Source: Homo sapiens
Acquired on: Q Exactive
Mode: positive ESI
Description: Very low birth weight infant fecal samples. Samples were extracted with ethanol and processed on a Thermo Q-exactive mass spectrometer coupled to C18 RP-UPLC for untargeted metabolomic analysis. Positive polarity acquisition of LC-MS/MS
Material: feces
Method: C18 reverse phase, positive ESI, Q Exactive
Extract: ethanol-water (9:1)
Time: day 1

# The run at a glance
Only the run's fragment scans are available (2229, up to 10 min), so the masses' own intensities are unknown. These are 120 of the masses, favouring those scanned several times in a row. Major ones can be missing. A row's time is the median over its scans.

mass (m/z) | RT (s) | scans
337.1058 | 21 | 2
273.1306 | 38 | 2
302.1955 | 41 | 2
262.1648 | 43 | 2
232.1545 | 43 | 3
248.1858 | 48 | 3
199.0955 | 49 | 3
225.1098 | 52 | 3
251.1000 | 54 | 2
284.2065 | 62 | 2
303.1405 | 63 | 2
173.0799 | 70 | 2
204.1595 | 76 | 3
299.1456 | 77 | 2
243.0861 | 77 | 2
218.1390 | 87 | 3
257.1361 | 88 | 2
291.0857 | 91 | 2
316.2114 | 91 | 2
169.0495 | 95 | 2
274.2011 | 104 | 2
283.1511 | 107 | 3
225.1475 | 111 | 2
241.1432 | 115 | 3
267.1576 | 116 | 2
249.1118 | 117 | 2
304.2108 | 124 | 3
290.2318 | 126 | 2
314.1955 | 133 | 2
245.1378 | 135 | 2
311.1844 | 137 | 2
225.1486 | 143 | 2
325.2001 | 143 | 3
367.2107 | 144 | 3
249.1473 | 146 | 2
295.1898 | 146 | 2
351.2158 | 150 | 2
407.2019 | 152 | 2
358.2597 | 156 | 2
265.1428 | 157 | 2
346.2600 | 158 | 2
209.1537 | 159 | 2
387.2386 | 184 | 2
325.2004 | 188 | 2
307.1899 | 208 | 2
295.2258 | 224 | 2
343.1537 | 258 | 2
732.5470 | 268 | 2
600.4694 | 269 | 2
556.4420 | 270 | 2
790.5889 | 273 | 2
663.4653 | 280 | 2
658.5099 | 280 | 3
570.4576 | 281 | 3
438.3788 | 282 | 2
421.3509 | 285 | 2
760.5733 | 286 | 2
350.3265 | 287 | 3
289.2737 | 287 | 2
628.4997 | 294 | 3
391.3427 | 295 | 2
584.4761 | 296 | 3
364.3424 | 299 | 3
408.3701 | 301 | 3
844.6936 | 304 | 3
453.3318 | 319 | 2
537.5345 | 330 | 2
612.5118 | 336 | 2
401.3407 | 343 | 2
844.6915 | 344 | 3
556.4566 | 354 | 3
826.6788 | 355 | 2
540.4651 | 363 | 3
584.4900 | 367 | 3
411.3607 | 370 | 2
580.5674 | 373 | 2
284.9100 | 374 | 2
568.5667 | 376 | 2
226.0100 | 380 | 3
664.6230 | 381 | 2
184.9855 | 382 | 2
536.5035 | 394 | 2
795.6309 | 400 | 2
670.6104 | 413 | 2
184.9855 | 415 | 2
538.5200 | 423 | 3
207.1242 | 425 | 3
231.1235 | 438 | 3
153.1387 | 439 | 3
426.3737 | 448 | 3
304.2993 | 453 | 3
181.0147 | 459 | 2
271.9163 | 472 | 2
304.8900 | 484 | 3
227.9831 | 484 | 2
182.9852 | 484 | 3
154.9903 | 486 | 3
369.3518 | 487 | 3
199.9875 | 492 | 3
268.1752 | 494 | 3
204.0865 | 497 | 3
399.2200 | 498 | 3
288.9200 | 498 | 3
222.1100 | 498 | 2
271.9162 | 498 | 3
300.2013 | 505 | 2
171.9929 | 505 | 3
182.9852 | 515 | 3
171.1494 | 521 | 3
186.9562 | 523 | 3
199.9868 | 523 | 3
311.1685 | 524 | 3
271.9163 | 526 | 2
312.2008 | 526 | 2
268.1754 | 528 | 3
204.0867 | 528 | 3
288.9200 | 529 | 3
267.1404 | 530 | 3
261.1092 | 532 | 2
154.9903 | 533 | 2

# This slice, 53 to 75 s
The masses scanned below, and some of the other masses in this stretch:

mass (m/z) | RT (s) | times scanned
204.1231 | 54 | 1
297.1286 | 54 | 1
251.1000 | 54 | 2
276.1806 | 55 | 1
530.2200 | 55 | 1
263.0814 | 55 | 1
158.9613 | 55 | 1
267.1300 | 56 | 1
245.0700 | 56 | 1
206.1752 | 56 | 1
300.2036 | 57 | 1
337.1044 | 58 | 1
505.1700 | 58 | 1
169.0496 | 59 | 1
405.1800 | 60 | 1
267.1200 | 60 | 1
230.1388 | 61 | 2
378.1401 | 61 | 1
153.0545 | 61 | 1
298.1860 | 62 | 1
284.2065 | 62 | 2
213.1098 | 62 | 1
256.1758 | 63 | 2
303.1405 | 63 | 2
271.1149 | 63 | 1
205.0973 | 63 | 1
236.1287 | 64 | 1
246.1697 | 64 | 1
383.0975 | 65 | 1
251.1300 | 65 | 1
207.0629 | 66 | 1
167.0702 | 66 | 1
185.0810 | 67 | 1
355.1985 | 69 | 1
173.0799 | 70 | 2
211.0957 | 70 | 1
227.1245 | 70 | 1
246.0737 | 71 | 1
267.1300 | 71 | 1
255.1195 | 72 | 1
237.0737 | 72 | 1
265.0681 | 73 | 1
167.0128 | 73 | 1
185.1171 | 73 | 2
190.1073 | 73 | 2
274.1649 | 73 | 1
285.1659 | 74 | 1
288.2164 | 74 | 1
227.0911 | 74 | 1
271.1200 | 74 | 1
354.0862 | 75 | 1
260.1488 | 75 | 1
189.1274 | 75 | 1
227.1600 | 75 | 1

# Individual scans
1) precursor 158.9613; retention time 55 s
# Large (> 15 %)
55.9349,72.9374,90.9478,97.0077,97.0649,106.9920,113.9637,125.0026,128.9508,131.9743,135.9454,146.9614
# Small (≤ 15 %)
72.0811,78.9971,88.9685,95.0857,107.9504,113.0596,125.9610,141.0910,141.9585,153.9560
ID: Likely salt cluster ion.

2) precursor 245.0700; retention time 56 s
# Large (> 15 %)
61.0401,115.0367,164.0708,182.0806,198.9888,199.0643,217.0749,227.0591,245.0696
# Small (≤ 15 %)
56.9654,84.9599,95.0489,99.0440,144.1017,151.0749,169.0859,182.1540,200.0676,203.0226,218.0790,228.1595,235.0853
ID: Likely metal adduct ion.

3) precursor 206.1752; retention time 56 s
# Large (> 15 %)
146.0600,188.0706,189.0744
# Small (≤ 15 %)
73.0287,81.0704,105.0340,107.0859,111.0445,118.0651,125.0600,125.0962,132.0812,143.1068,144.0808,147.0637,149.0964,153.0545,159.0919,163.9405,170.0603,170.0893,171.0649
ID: Tentative composition C10H24NO3+. This scan alone may not settle the call. Much of the strong signal is not assigned to this ion.

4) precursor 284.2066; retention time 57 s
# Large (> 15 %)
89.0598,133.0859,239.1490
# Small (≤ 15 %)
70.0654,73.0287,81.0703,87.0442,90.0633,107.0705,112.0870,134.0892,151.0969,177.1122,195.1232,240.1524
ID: Tentatively 3,6,9,12,15-Pentaoxaheptadecan-1-ol, CCOCCOCCOCCOCCOCCO (C12H26O6, [M+NH4]+).
Peaks: 73.0287 = C3H5O2+; 89.0598 = C4H9O2+; 133.0859 = C6H13O3+; 151.0969 = C6H15O4+; 239.1490 = C10H23O6+ (loss of C2H7N)
Ranked candidates for C12H26O6 [M+NH4]+: 3,6,9,12,15-Pentaoxaheptadecan-1-ol, CCOCCOCCOCCOCCOCCO: 55%; not listed: 45%

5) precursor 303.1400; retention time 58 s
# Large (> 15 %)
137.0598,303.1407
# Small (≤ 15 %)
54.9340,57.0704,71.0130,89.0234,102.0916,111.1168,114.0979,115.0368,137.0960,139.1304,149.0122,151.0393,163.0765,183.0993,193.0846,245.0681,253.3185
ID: By mass alone: 111.1168 C8H15+, 89.0234 C3H5O3+, 71.0130 C3H3O2+, 57.0704 C4H9+.

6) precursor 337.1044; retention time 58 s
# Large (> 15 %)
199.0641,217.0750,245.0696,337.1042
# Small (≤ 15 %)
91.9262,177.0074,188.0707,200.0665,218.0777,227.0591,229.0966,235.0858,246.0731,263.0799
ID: Tentative composition C18H18NaO5+. This scan alone may not settle the call.

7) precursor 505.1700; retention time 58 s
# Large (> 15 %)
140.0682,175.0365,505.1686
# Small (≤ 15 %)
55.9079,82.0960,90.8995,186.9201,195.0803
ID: Tentative composition C23H30NaO11+. This scan alone may not settle the call.

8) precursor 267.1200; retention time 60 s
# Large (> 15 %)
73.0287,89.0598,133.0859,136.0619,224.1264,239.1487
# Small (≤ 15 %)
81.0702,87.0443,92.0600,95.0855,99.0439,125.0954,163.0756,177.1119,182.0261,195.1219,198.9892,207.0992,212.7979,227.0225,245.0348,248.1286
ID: Mass differences fit C2H4O2 to 207.0992. By mass alone: 95.0855 C7H11+, 89.0598 C4H9O2+, 73.0287 C3H5O2+.

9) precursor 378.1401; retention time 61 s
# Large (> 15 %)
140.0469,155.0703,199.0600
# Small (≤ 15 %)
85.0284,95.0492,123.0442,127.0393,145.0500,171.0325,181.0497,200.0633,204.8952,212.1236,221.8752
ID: Glucosyringic acid, COc1cc(C(=O)O)cc(OC)c1OC1OC(CO)C(O)C(O)C1O or a close isomer (C15H20O10, [M+NH4]+).
Peaks: 85.0284 = C4H5O2+; 123.0442 = C7H7O2+; 140.0469 = C7H8O3+•; 145.0500 = C6H9O4+; 155.0703 = C8H11O3+; 181.0497 = C9H9O4+; 199.0600 = C9H11O5+
Ranked candidates for C15H20O10 [M+NH4]+: Glucosyringic acid, COc1cc(C(=O)O)cc(OC)c1OC1OC(CO)C(O)C(O)C1O: 40%; Benzoic acid + 1O, 2MeO, O-Hex, COc1cc(C(=O)OC2OC(CO)C(O)C(O)C2O)cc(OC)c1O: 12%; not listed: 48%

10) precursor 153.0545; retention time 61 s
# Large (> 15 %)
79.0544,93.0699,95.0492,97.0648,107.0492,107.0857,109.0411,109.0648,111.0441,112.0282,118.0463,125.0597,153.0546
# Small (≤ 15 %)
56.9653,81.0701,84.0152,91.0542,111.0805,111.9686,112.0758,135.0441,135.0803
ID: The ion is C8H9O3+.
Peaks: 79.0544 = C6H7+ (loss of C2H2O3); 81.0701 = C6H9+ (loss of C2O3); 91.0542 = C7H7+ (loss of CH2O3); 95.0492 = C6H7O+ (loss of C2H2O2); 97.0648 = C6H9O+ (loss of C2O2); 107.0492 = C7H7O+ (loss of CH2O2); 109.0648 = C7H9O+ (loss of CO2); 111.0441 = C6H7O2+ (loss of C2H2O); 125.0597 = C7H9O2+ (loss of CO); 135.0441 = C8H7O2+ (loss of H2O); 153.0546 = C8H9O3+ precursor

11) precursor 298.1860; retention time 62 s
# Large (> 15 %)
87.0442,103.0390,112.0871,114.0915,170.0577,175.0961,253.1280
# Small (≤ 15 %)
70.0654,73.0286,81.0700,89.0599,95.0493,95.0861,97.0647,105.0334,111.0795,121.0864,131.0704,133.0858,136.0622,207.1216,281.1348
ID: Likely formula C12H24O7 ([M+NH4]+, ion C12H28NO7+).
Peaks: 73.0286 = C3H5O2+; 81.0700 = C6H9+; 87.0442 = C4H7O2+; 89.0599 = C4H9O2+; 95.0493 = C6H7O+; 95.0861 = C7H11+; 97.0647 = C6H9O+; 103.0390 = C4H7O3+; 105.0334 = C7H5O+; 111.0795 = C7H11O+; 121.0864 = C5H13O3+; 131.0704 = C6H11O3+; 133.0858 = C6H13O3+; 207.1216 = C9H19O5+ (loss of C3H9NO2); 253.1280 = C10H21O7+ (loss of C2H7N)

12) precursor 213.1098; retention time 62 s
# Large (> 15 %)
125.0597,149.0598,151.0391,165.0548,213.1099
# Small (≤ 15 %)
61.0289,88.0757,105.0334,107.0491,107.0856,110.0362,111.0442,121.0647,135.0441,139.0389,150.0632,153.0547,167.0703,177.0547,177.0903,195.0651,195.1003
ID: Tentative composition C9H18NaO4+. The call may need more than this one scan.

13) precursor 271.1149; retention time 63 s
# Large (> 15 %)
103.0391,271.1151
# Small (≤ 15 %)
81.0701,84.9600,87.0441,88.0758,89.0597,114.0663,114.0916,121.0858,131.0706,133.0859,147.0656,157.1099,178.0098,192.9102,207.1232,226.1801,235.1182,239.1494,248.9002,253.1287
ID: Reads as magnesium adduct ion (MgC13H20O3Na+).

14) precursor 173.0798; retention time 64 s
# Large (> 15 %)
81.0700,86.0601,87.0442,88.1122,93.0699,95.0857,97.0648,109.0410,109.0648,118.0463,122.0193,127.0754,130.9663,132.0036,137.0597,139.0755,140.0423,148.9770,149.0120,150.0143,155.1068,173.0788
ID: Possibly a dimer of the ion at 87.0442. Mass differences fit 2 H2O to 137.0597, CH2O2 to 127.0754, CH2O2 + H2O to 109.0648. By mass alone: 95.0857 C7H11+, 93.0699 C7H9+, 87.0442 C4H7O2+, 81.0700 C6H9+.

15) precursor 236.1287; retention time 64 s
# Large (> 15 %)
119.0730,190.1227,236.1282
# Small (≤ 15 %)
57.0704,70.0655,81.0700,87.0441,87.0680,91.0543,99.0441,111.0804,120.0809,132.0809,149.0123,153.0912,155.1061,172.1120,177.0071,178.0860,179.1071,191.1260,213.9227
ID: Likely formula C13H17NO3 ([M+H]+, ion C13H18NO3+).
Peaks: 57.0704 = C4H9+; 87.0441 = C4H7O2+; 119.0730 = C8H9N+•; 132.0809 = C9H10N+; 155.1061 = C9H15O2+ (loss of C4H3NO); 172.1120 = C12H14N+ (loss of CH2O2 + H2O); 178.0860 = C10H12NO2+ (loss of C3H6O); 179.1071 = C11H15O2+ (loss of C2H3NO); 190.1227 = C12H16NO+ (loss of CH2O2); 236.1282 = C13H18NO3+ precursor

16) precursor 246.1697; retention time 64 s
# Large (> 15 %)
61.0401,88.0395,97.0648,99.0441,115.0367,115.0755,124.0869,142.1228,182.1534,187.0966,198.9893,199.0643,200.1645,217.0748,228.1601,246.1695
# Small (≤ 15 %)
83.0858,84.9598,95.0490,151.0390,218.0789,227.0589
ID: The ion is C12H24NO4+.

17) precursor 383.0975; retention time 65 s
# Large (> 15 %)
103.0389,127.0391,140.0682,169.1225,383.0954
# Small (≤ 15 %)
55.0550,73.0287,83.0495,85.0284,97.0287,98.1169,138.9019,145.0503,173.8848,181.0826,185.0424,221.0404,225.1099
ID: Appears at about the same time as scan 9, and together they fit one molecule, C15H20O10, as [M+NH4]+ there and [M+Na]+ here. So this ion is probably C15H20NaO10+.

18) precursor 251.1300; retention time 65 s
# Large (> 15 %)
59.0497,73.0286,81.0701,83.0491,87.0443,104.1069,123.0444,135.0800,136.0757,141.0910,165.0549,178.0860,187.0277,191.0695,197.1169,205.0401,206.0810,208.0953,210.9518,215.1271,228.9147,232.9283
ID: By mass alone: 87.0443 C4H7O2+, 81.0701 C6H9+, 73.0286 C3H5O2+, 59.0497 C3H7O+.

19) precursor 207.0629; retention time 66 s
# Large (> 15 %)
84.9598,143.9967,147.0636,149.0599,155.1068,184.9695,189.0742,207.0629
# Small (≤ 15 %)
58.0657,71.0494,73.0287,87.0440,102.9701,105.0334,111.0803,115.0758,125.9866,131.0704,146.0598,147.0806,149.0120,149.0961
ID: The ion is C9H12NaO4+. This ion alone may not settle the call. Much of the strong signal is not assigned to this ion.

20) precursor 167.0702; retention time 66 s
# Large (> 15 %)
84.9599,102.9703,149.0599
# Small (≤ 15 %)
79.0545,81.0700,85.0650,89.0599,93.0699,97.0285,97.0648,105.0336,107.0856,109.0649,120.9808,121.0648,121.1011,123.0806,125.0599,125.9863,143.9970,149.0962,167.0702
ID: Likely formula C9H10O3 ([M+H]+, ion C9H11O3+). Much of the strong signal is not assigned to this ion.

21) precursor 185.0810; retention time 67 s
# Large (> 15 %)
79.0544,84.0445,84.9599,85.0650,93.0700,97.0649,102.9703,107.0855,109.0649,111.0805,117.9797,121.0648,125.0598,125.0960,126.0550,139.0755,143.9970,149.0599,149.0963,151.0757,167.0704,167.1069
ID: Likely formula C9H12O4 ([M+H]+, ion C9H13O4+).
Peaks: 79.0544 = C6H7+; 85.0650 = C5H9O+; 93.0700 = C7H9+ (loss of C2H4O4); 97.0649 = C6H9O+ (loss of C3H4O3); 107.0855 = C8H11+ (loss of CH2O4); 109.0649 = C7H9O+ (loss of C2H4O3); 111.0805 = C7H11O+ (loss of C2H2O3); 121.0648 = C8H9O+ (loss of CH2O2 + H2O); 125.0598 = C7H9O2+ (loss of C2H4O2); 139.0755 = C8H11O2+ (loss of CH2O2); 149.0599 = C9H9O2+ (loss of 2 H2O); 167.0704 = C9H11O3+ (loss of H2O)

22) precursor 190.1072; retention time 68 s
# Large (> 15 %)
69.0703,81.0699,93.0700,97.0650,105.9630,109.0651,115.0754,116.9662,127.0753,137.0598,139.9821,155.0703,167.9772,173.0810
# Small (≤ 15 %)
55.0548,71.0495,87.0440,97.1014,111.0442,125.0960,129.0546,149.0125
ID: Likely formula C8H12O4 ([M+NH4]+, ion C8H16NO4+).
Peaks: 55.0548 = C4H7+; 69.0703 = C5H9+; 71.0495 = C4H7O+; 81.0699 = C6H9+; 87.0440 = C4H7O2+; 93.0700 = C7H9+; 97.0650 = C6H9O+ (loss of C2H7NO3); 97.1014 = C7H13+ (loss of CH3NO4); 109.0651 = C7H9O+; 111.0442 = C6H7O2+; 115.0754 = C6H11O2+ (loss of C2H5NO2); 127.0753 = C7H11O2+ (loss of CH5NO2); 129.0546 = C6H9O3+ (loss of C2H7NO); 137.0598 = C8H9O2+ (loss of 2 H2O + NH3); 155.0703 = C8H11O3+ (loss of H2O + NH3); 173.0810 = C8H13O4+ (loss of NH3)

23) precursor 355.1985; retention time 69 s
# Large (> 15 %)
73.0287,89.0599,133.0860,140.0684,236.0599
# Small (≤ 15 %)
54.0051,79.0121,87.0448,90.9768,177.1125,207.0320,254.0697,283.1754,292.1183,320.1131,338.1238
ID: Likely formula C15H30O9 ([M+H]+, ion C15H31O9+). This scan alone may not settle the call.
Peaks: 73.0287 = C3H5O2+; 87.0448 = C4H7O2+; 89.0599 = C4H9O2+; 133.0860 = C6H13O3+; 177.1125 = C8H17O4+; 283.1754 = C12H27O7+ (loss of C3H4O2)
Ranked candidates for C15H30O9 [M+H]+: O=COCCOCCOCCOCCOCCOCCOCCO (in silico): 16%; not listed: 84%

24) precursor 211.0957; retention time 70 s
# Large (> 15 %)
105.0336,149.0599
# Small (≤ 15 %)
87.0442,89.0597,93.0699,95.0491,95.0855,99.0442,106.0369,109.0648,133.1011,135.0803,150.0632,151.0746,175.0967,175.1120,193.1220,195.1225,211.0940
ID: Tentatively 2-(2-Hydroxyethoxy)ethyl benzoate, O=C(OCCOCCO)c1ccccc1 or a related isomer (C11H14O4, [M+H]+).
Peaks: 87.0442 = C4H7O2+; 89.0597 = C4H9O2+; 105.0336 = C7H5O+; 133.1011 = C10H13+ (loss of CH2O4); 149.0599 = C9H9O2+ (loss of C2H6O2)
Ranked candidates for C11H14O4 [M+H]+: 2-(2-Hydroxyethoxy)ethyl benzoate, O=C(OCCOCCO)c1ccccc1: 43%; not listed: 57%

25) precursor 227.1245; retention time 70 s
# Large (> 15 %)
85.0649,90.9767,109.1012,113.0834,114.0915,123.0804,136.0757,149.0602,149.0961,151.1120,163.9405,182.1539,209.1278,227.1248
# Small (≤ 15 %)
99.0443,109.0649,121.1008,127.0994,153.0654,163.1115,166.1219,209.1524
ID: No confident match or formula.

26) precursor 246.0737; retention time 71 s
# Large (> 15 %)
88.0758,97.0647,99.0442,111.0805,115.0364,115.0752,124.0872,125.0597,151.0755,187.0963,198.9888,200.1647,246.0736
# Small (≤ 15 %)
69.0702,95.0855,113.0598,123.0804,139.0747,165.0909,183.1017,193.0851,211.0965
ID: Tentative composition C11H13NNaO4+. This scan alone may not settle the call.

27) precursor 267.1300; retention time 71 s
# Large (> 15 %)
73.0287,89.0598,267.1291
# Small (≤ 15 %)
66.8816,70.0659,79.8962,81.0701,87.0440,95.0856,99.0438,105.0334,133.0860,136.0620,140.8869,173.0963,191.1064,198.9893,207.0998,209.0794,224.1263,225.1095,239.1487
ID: By mass alone: 95.0856 C7H11+, 89.0598 C4H9O2+, 87.0440 C4H7O2+, 81.0701 C6H9+, 73.0287 C3H5O2+.

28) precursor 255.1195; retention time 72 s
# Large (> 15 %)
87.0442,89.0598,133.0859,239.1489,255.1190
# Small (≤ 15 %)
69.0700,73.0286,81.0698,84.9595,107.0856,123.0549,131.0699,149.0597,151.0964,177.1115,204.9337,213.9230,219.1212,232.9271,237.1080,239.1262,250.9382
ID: Tentative composition C11H20NaO5+. This scan alone may not settle the call.
Peaks: 87.0442 = C4H7O2+; 89.0598 = C4H9O2+; 131.0699 = C6H11O3+; 133.0859 = C6H13O3+; 151.0964 = C6H15O4+; 177.1115 = C8H17O4+ (loss of C3H3NaO); 255.1190 = C11H20NaO5+ precursor

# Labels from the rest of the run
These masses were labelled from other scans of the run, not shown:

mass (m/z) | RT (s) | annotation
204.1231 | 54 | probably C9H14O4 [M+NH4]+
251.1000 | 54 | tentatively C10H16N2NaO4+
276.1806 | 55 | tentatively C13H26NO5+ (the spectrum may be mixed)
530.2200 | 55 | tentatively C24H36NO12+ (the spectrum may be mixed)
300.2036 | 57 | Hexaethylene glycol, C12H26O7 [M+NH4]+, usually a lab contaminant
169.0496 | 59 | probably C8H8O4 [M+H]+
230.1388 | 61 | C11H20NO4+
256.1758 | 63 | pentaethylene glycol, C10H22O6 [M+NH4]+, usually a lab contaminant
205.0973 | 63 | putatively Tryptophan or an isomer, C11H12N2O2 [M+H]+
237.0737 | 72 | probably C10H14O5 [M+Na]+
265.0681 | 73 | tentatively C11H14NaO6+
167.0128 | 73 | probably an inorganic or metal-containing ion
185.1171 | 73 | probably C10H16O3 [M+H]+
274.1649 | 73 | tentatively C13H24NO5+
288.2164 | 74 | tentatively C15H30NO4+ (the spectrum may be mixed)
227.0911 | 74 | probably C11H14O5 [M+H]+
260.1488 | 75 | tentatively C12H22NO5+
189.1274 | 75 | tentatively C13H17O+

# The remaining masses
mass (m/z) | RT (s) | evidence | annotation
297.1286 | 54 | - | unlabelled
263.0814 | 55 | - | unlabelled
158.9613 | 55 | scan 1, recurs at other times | probably a salt cluster ion (perhaps background, or a peak's tail)
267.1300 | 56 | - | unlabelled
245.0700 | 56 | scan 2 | probably a metal adduct ion
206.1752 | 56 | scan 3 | tentatively C10H24NO3+ (the spectrum may be mixed)
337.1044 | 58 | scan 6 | tentatively C18H18NaO5+
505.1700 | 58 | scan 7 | tentatively C23H30NaO11+
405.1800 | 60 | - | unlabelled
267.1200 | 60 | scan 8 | unlabelled
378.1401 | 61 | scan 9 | Glucosyringic acid or an isomer, C15H20O10 [M+NH4]+
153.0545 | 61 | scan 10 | C8H9O3+
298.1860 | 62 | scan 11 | probably C12H24O7 [M+NH4]+
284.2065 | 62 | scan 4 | tentatively 3,6,9,12,15-Pentaoxaheptadecan-1-ol, C12H26O6 [M+NH4]+, usually a lab contaminant
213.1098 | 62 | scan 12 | tentatively C9H18NaO4+
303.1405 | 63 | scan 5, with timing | probably [M+Na]+ of the molecule that gives 298.1860 (C12H24O7)
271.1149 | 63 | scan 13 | probably a magnesium adduct ion
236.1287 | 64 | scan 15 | probably C13H17NO3 [M+H]+
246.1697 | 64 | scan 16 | probably C12H24NO4+
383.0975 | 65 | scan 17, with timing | probably [M+Na]+ of the molecule that gives 378.1401 (Glucosyringic acid or an isomer)
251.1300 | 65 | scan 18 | unlabelled
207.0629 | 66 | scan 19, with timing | probably [M+Na]+ of the molecule that gives 185.0810 (C9H12O4)
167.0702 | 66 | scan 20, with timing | probably [M+H-H2O]+ of the molecule that gives 185.0810 (C9H12O4)
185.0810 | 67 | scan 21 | probably C9H12O4 [M+H]+
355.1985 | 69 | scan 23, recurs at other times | probably C15H30O9 [M+H]+ (perhaps background, or a peak's tail)
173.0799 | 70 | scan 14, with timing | probably [M+H]+ of the molecule that gives 190.1073 (C8H12O4)
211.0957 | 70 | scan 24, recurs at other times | tentatively 2-(2-Hydroxyethoxy)ethyl benzoate or an isomer, C11H14O4 [M+H]+, usually a lab contaminant (perhaps background, or a peak's tail)
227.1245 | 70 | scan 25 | unlabelled
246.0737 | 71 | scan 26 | tentatively C11H13NNaO4+
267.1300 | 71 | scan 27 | unlabelled
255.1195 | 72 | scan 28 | tentatively C11H20NaO5+
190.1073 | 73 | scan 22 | probably C8H12O4 [M+NH4]+
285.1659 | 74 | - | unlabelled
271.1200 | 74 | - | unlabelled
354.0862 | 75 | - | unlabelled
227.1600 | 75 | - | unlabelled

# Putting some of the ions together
- At 61 s, 2 masses probably come from one molecule, Glucosyringic acid or an isomer (C15H20O10): 378.1401 [M+NH4]+ and 383.0975 [M+Na]+.
- At 62 s, 2 masses probably come from one molecule, C12H24O7: 298.1860 [M+NH4]+ and 303.1405 [M+Na]+.
- At 67 s, 3 masses probably come from one molecule, C9H12O4: 185.0810 [M+H]+, 207.0629 [M+Na]+ and 167.0702 [M+H-H2O]+.
- At 73 s, 2 masses probably come from one molecule, C8H12O4: 190.1073 [M+NH4]+ and 173.0799 [M+H]+.